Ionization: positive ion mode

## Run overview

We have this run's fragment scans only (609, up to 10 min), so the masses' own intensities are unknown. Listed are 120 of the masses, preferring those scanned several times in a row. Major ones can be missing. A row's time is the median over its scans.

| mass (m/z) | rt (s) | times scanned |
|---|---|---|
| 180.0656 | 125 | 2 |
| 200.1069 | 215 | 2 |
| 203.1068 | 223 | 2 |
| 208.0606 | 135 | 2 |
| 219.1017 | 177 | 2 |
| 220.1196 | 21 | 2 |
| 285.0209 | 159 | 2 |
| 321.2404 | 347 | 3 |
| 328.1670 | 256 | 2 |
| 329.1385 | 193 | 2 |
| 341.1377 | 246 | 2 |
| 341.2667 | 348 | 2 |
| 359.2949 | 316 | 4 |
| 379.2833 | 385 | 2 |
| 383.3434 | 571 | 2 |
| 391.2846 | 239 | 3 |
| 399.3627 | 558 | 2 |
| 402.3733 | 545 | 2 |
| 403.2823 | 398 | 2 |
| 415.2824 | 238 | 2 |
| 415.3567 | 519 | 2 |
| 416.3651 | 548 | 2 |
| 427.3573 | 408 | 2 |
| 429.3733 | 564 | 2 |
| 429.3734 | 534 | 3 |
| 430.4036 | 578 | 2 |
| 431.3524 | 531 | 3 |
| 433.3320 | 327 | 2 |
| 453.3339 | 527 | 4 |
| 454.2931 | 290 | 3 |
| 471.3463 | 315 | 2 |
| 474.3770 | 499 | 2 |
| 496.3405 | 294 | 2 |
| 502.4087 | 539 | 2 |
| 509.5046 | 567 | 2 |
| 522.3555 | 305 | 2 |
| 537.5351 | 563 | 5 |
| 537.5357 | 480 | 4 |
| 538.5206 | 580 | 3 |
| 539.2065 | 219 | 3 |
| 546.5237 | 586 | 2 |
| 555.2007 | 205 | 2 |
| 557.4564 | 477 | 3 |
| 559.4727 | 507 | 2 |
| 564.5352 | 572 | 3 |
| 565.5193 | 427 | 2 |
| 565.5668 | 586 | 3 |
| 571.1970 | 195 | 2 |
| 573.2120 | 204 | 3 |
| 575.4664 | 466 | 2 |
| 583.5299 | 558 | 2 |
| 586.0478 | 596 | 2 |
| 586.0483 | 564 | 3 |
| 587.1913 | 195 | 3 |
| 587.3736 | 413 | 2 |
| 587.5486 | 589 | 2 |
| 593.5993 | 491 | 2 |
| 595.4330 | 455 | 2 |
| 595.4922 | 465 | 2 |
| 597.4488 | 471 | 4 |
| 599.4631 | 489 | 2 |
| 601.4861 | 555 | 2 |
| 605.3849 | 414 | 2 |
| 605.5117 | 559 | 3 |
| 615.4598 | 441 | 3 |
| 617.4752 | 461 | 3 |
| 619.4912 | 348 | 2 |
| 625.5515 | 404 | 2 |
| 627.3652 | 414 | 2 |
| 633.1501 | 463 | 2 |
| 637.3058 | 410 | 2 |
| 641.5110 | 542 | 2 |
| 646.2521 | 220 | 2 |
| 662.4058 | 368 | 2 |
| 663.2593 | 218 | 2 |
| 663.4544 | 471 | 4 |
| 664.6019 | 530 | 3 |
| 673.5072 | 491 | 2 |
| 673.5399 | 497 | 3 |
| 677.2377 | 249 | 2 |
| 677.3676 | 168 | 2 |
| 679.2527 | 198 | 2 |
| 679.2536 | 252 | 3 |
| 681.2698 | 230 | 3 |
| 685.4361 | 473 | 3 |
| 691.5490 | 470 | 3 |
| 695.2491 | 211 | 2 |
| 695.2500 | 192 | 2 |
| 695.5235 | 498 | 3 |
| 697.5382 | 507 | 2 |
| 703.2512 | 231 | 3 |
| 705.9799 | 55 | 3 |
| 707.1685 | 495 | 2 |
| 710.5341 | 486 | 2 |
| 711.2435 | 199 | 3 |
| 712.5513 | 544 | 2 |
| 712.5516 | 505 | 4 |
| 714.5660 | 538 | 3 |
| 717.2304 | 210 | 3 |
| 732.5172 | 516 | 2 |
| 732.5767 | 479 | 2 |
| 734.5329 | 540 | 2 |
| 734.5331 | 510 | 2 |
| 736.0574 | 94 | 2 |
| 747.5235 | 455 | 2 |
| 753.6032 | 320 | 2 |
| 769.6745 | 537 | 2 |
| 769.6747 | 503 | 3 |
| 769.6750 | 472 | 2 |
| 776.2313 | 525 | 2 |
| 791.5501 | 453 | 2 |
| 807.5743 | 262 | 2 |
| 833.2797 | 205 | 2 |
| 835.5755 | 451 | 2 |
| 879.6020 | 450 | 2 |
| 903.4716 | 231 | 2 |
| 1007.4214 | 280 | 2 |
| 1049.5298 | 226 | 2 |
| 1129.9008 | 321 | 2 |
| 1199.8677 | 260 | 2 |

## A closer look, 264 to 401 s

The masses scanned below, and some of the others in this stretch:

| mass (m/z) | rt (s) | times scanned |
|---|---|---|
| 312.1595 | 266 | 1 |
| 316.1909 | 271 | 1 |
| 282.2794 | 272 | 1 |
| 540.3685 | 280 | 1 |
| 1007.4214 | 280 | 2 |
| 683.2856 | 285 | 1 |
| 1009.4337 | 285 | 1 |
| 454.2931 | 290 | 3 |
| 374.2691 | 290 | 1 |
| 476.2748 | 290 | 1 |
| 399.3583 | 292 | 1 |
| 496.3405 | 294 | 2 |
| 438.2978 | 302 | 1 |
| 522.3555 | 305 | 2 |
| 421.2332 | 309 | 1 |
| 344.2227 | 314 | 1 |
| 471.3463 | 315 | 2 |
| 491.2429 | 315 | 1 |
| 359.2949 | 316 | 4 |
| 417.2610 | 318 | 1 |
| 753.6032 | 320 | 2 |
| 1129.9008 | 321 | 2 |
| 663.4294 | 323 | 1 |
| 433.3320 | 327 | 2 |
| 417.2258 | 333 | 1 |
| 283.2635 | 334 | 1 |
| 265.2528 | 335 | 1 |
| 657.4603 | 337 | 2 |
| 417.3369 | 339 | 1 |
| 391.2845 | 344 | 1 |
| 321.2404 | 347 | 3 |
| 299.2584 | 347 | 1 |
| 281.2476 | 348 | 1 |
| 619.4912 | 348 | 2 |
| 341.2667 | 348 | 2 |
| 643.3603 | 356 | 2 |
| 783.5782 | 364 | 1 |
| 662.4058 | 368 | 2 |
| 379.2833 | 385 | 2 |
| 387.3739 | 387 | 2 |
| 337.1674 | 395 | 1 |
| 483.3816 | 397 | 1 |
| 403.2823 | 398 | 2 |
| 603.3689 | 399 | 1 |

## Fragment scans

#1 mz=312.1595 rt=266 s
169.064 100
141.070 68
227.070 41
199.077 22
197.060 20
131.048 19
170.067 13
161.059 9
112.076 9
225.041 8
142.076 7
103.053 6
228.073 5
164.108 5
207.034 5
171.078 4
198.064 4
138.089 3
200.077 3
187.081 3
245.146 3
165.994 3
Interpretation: Ion formula C19H22NO3+; adduct and structure open. (p = 1.00). Likely class: Benzodioxoles.
Peak assignments:
- 103.053 = C8H7+
- 112.076 = C6H10NO+
- 141.070 = C11H9+
- 161.059 = C10H9O2+
- 164.108 = C10H14NO+
- 169.064 = C12H9O+
- 197.060 = C13H9O2+
- 227.070 = C14H11O3+ loss of C5H11N

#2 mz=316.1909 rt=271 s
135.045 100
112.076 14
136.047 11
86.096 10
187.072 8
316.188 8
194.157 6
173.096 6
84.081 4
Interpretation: [M+H]+ of C19H25NO3. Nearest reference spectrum piperettine, C(CCC=Cc1ccc2c(c1)OCO2)CC(=O)N1CCCCC1; the fit is partial, so an isomer is as likely.
Peak assignments:
- 112.076 = C6H10NO+
- 135.045 = C8H7O2+
- 173.096 = C12H13O+
- 316.188 = C19H26NO3+ (precursor)

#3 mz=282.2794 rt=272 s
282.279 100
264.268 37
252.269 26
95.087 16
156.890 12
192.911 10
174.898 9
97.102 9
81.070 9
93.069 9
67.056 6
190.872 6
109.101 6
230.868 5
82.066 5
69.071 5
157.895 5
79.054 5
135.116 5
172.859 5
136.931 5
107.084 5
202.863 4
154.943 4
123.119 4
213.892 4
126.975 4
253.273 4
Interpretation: Ion formula C18H36NO+; adduct and structure open.

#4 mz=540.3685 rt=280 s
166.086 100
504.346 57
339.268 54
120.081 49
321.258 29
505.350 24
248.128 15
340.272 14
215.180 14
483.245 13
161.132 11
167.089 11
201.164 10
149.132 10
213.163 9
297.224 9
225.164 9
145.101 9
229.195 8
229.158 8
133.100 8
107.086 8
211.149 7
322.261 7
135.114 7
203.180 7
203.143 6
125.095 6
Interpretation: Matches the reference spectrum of Phe-DCA. Formula C33H49NO5, ion [M+H]+, structure CC(CCC(=O)NC(Cc1ccccc1)C(=O)O)C1CCC2C3CCC4CC(O)CCC4(C)C3CC(O)C12C. Could also be Phenylalanine conjugated chenodeoxycholic acid (CC(CCC(=O)NC(Cc1ccccc1)C(=O)O)C1CCC2C3C(O)CC4CC(O)CCC4(C)C3CCC12C).
Peak assignments:
- 107.086 = C8H11+
- 120.081 = C8H10N+
- 133.100 = C10H13+
- 145.101 = C11H13+
- 149.132 = C11H17+
- 161.132 = C12H17+
- 166.086 = C9H12NO2+
- 201.164 = C15H21+
- 203.143 = C14H19O+
- 211.149 = C16H19+
- 215.180 = C16H23+
- 225.164 = C17H21+
- 229.195 = C17H25+
- 248.128 = C14H18NO3+
- 321.258 = C24H33+
- 339.268 = C24H35O+
- 504.346 = C33H46NO3+ loss of 2 H2O

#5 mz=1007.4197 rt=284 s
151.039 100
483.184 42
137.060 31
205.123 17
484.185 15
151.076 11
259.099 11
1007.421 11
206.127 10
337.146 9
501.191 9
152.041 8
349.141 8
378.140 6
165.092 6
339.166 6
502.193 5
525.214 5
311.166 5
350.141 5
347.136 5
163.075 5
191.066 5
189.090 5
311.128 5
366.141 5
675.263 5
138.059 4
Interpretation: Fragments with one fitting formula: 151.076 C9H11O2+, 137.060 C8H9O2+.

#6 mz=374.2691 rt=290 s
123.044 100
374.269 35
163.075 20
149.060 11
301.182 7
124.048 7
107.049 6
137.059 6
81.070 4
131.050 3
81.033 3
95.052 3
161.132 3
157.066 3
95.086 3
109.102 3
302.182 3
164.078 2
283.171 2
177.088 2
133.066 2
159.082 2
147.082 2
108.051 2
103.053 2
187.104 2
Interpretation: Ion formula C23H36NO3+; adduct and structure open. (p = 1.00).
Peak assignments:
- 107.049 = C7H7O+
- 123.044 = C7H7O2+
- 137.059 = C8H9O2+
- 149.060 = C9H9O2+
- 163.075 = C10H11O2+
- 374.269 = C23H36NO3+ (precursor)

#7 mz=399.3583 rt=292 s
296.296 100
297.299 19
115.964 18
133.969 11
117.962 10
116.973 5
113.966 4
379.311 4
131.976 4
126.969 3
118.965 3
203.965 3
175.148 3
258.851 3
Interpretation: [M+H]+ of C23H46N2O3; probably pendecamaine, CCCCCCCCCCCCCCCC(=O)NCCC[N+](C)(C)CC(=O)[O-] or a near isomer. (p = 0.71).
Peak assignments:
- 296.296 = C19H38NO+

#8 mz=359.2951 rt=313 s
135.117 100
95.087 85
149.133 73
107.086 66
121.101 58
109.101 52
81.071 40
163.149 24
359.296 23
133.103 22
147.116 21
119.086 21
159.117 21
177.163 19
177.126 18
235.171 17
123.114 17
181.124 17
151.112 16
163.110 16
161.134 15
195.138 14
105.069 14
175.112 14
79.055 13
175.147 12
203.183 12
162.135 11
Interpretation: [M+H-H2O]+ of C24H40O3; best candidate, uncertain: Lithocholic acid, CC(CCC(=O)O)C1CCC2C3CCC4CC(O)CCC4(C)C3CCC12C. (p = 0.59).
Peak assignments:
- 79.055 = C6H7+
- 81.071 = C6H9+
- 105.069 = C8H9+
- 107.086 = C8H11+
- 109.101 = C8H13+
- 119.086 = C9H11+
- 121.101 = C9H13+
- 135.117 = C10H15+
- 147.116 = C11H15+
- 149.133 = C11H17+
- 151.112 = C10H15O+
- 159.117 = C12H15+
- 163.149 = C12H19+
- 175.112 = C12H15O+
- 177.163 = C13H21+
- 195.138 = C12H19O2+
- 359.296 = C24H39O2+ (precursor)
Chance of each structure for C24H40O3 [M+H-H2O]+:
- Lithocholic acid, CC(CCC(=O)O)C1CCC2C3CCC4CC(O)CCC4(C)C3CCC12C 0.59
- CC(CCC(=O)O)C1CCC2C3CCC4CCCC(O)C4(C)C3CCC12C 0.04
- 7alpha-Hydroxy-5beta-cholan-24-oic Acid, CC(CCC(=O)O)C1CCC2C3C(O)CC4CCCCC4(C)C3CCC12C 0.03
- something else 0.34

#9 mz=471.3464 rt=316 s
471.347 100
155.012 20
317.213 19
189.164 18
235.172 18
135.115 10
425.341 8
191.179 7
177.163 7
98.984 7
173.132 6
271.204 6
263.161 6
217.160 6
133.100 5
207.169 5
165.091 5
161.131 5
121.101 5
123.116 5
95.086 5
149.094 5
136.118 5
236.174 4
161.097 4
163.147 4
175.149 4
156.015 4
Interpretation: Ion formula C30H47O4+; adduct and structure open. A better scan would help confirm this.

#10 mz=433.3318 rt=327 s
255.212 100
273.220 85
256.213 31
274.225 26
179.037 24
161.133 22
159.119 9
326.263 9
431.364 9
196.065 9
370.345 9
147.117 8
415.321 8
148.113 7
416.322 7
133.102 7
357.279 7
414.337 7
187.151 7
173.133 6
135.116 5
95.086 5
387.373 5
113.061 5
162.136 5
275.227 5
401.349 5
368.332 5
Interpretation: Ion formula C27H45O4+; adduct and structure open. A better scan would help confirm this.

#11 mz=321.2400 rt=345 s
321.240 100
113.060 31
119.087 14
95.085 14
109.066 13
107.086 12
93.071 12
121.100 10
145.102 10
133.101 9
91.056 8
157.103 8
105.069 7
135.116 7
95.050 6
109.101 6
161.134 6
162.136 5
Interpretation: Tentative composition C18H34NaO3+. A better scan would help confirm this. (p = 0.89).
Peak assignments:
- 93.071 = C7H9+
- 95.050 = C6H7O+
- 95.085 = C7H11+
- 105.069 = C8H9+
- 107.086 = C8H11+
- 109.101 = C8H13+
- 113.060 = C6H9O2+
- 119.087 = C9H11+
- 133.101 = C10H13+
- 135.116 = C10H15+
- 145.102 = C11H13+
- 321.240 = C18H34NaO3+ (precursor)

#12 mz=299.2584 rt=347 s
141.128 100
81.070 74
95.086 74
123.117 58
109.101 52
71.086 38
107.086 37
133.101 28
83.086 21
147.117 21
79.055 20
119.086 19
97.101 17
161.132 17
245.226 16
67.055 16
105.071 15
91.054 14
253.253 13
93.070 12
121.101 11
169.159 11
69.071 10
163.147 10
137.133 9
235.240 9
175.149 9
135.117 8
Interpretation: [M+H]+ of C18H34O3; best candidate, uncertain: 10-Oxooctadecanoic acid, CCCCCCCCC(=O)CCCCCCCCC(=O)O. (p = 0.65).
Peak assignments:
- 67.055 = C5H7+
- 69.071 = C5H9+
- 71.086 = C5H11+
- 79.055 = C6H7+
- 81.070 = C6H9+
- 83.086 = C6H11+
- 91.054 = C7H7+
- 93.070 = C7H9+
- 95.086 = C7H11+
- 97.101 = C7H13+
- 107.086 = C8H11+
- 109.101 = C8H13+
- 119.086 = C9H11+
- 121.101 = C9H13+
- 123.117 = C9H15+
- 133.101 = C10H13+
- 135.117 = C10H15+
- 137.133 = C10H17+
- 141.128 = C9H17O+
- 147.117 = C11H15+
- 161.132 = C12H17+
- 169.159 = C11H21O+
- 245.226 = C18H29+ loss of 3 H2O
- 253.253 = C17H33O+ loss of CH2O2
Chance of each structure for C18H34O3 [M+H]+:
- 10-Oxooctadecanoic acid, CCCCCCCCC(=O)CCCCCCCCC(=O)O 0.65
- something else 0.35

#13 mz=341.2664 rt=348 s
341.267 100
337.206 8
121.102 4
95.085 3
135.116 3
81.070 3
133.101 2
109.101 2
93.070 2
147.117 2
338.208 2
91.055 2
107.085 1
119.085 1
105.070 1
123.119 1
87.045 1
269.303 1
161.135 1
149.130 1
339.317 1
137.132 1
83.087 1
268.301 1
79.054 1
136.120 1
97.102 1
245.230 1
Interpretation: Fragments with one fitting formula: 137.132 C10H17+, 121.102 C9H13+, 119.085 C9H11+, 109.101 C8H13+, 105.070 C8H9+, 97.102 C7H13+, 95.085 C7H11+, 93.070 C7H9+, 87.045 C4H7O2+, 81.070 C6H9+, 79.054 C6H7+.

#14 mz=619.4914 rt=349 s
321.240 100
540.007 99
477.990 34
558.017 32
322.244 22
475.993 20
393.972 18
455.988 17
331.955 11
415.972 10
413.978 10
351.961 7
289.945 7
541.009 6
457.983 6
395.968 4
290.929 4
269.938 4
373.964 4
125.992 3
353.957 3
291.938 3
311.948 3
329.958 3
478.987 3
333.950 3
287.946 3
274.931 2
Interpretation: Comes out with scan 12, and the two masses fit one molecule, C18H34O3, as [M+H]+ there and [2M+Na]+ here. That would make the ion C36H68NaO6+.

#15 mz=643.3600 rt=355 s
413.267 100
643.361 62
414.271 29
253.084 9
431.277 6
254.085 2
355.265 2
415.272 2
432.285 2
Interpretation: Ion C38H52NaO7+, likely [M+Na]+ of C38H52O7; structure open. (p = 0.71).
Peak assignments:
- 253.084 = C14H14NaO3+
- 413.267 = C24H38NaO4+
- 431.277 = C24H40NaO5+
- 643.361 = C38H52NaO7+ (precursor)

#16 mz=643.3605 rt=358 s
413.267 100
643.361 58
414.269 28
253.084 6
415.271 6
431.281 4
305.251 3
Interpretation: Ion C38H52NaO7+, likely [M+Na]+ of C38H52O7; structure open. (p = 0.71).
Peak assignments:
- 253.084 = C14H14NaO3+
- 643.361 = C38H52NaO7+ (precursor)

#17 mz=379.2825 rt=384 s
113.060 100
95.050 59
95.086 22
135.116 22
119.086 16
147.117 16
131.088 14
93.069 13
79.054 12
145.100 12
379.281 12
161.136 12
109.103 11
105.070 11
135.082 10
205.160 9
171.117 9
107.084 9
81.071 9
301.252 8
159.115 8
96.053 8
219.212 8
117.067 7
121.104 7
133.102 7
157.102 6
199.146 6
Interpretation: Tentative composition C23H39O4+. (p = 0.71).
Peak assignments:
- 79.054 = C6H7+
- 81.071 = C6H9+
- 93.069 = C7H9+
- 95.050 = C6H7O+
- 95.086 = C7H11+
- 105.070 = C8H9+
- 113.060 = C6H9O2+
- 119.086 = C9H11+
- 133.102 = C10H13+
- 135.116 = C10H15+
- 147.117 = C11H15+
- 157.102 = C12H13+
- 171.117 = C13H15+
- 301.252 = C21H33O+ loss of C2H6O3
- 379.281 = C23H39O4+ (precursor)
Chance of each structure for C23H38O4 [M+H]+:
- Persenone A, CCCCCC=CCC=CCCCCCC=CC(=O)CC(O)COC(C)=O 0.49
- something else 0.51

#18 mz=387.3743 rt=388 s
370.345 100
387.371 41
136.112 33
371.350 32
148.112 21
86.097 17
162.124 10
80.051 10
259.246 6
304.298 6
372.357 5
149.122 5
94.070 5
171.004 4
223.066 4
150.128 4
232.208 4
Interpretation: Ion formula C26H47N2+; adduct and structure open.

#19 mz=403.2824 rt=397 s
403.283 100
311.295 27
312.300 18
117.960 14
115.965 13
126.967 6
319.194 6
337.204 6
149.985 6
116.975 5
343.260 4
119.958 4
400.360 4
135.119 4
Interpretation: Ion formula C23H40NaO4+; adduct and structure open. A better scan would help confirm this.

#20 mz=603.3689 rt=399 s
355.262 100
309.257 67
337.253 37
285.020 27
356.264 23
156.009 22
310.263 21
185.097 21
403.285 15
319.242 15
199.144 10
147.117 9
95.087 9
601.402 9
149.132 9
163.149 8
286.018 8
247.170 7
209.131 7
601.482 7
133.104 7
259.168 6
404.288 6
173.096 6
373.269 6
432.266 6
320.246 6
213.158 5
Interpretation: Fragments with one fitting formula: 163.149 C12H19+, 149.132 C11H17+, 147.117 C11H15+.

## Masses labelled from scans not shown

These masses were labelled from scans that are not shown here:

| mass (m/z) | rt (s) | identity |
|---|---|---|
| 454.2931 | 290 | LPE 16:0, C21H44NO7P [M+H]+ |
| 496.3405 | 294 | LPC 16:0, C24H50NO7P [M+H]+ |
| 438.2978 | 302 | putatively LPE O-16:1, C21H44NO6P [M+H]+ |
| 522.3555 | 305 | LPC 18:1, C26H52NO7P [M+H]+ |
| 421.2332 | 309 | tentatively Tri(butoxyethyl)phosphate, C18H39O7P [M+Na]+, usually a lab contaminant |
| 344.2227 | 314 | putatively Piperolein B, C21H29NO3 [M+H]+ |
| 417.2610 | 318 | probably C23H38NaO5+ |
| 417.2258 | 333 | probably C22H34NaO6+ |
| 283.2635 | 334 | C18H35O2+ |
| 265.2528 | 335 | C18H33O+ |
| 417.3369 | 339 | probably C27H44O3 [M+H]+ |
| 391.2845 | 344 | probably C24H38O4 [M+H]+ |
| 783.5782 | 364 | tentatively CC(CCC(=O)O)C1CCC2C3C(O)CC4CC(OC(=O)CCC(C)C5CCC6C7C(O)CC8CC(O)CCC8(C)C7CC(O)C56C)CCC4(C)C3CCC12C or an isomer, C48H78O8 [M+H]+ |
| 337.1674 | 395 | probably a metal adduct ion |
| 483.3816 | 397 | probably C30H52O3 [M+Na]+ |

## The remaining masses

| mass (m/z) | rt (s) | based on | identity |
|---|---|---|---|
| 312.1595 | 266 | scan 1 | C19H22NO3+ |
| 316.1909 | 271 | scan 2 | tentatively piperettine or an isomer, C19H25NO3 [M+H]+ |
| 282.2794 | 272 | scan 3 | probably C18H36NO+ |
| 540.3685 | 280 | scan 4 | putatively Phe-DCA or an isomer, C33H49NO5 [M+H]+ |
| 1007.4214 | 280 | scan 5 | unassigned |
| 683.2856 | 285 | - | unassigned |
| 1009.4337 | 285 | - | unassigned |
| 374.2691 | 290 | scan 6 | C23H36NO3+ |
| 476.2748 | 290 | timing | probably [M+Na]+ of the molecule that gives 454.2931 (LPE 16:0) |
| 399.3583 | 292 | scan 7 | likely pendecamaine or an isomer, C23H46N2O3 [M+H]+, usually a lab contaminant |
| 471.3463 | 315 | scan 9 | probably C30H47O4+ |
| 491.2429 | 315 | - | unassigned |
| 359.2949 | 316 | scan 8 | tentatively Lithocholic acid, C24H40O3 [M+H-H2O]+ |
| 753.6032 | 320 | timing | probably [2M+H]+ of the molecule that gives 359.2949 (tentatively Lithocholic acid) |
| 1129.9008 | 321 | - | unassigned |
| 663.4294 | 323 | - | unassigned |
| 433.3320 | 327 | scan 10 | probably C27H45O4+ |
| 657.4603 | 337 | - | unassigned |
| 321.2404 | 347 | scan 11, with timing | probably [M+Na]+ of the molecule that gives 299.2584 (tentatively 10-Oxooctadecanoic acid) |
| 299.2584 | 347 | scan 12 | tentatively 10-Oxooctadecanoic acid, C18H34O3 [M+H]+ |
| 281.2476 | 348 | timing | probably [M+H-H2O]+ of the molecule that gives 299.2584 (tentatively 10-Oxooctadecanoic acid) |
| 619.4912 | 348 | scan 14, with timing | probably [2M+Na]+ of the molecule that gives 299.2584 (tentatively 10-Oxooctadecanoic acid) |
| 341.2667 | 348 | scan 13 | unassigned |
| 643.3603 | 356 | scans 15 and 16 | probably C38H52O7 [M+Na]+ |
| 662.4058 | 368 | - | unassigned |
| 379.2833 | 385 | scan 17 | tentatively C23H39O4+ |
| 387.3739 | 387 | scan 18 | probably C26H47N2+ |
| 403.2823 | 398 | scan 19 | probably C23H40NaO4+ |
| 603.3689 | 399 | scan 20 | unassigned |

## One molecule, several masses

- At 290 s, 2 masses probably come from one molecule, LPE 16:0 (C21H44NO7P): 454.2931 [M+H]+ and 476.2748 [M+Na]+.
- At 316 s, 2 masses probably come from one molecule, tentatively Lithocholic acid (C24H40O3): 359.2949 [M+H-H2O]+ and 753.6032 [2M+H]+.
- At 347 s, 4 masses probably come from one molecule, tentatively 10-Oxooctadecanoic acid (C18H34O3): 299.2584 [M+H]+, 321.2404 [M+Na]+, 281.2476 [M+H-H2O]+ and 619.4912 [2M+Na]+.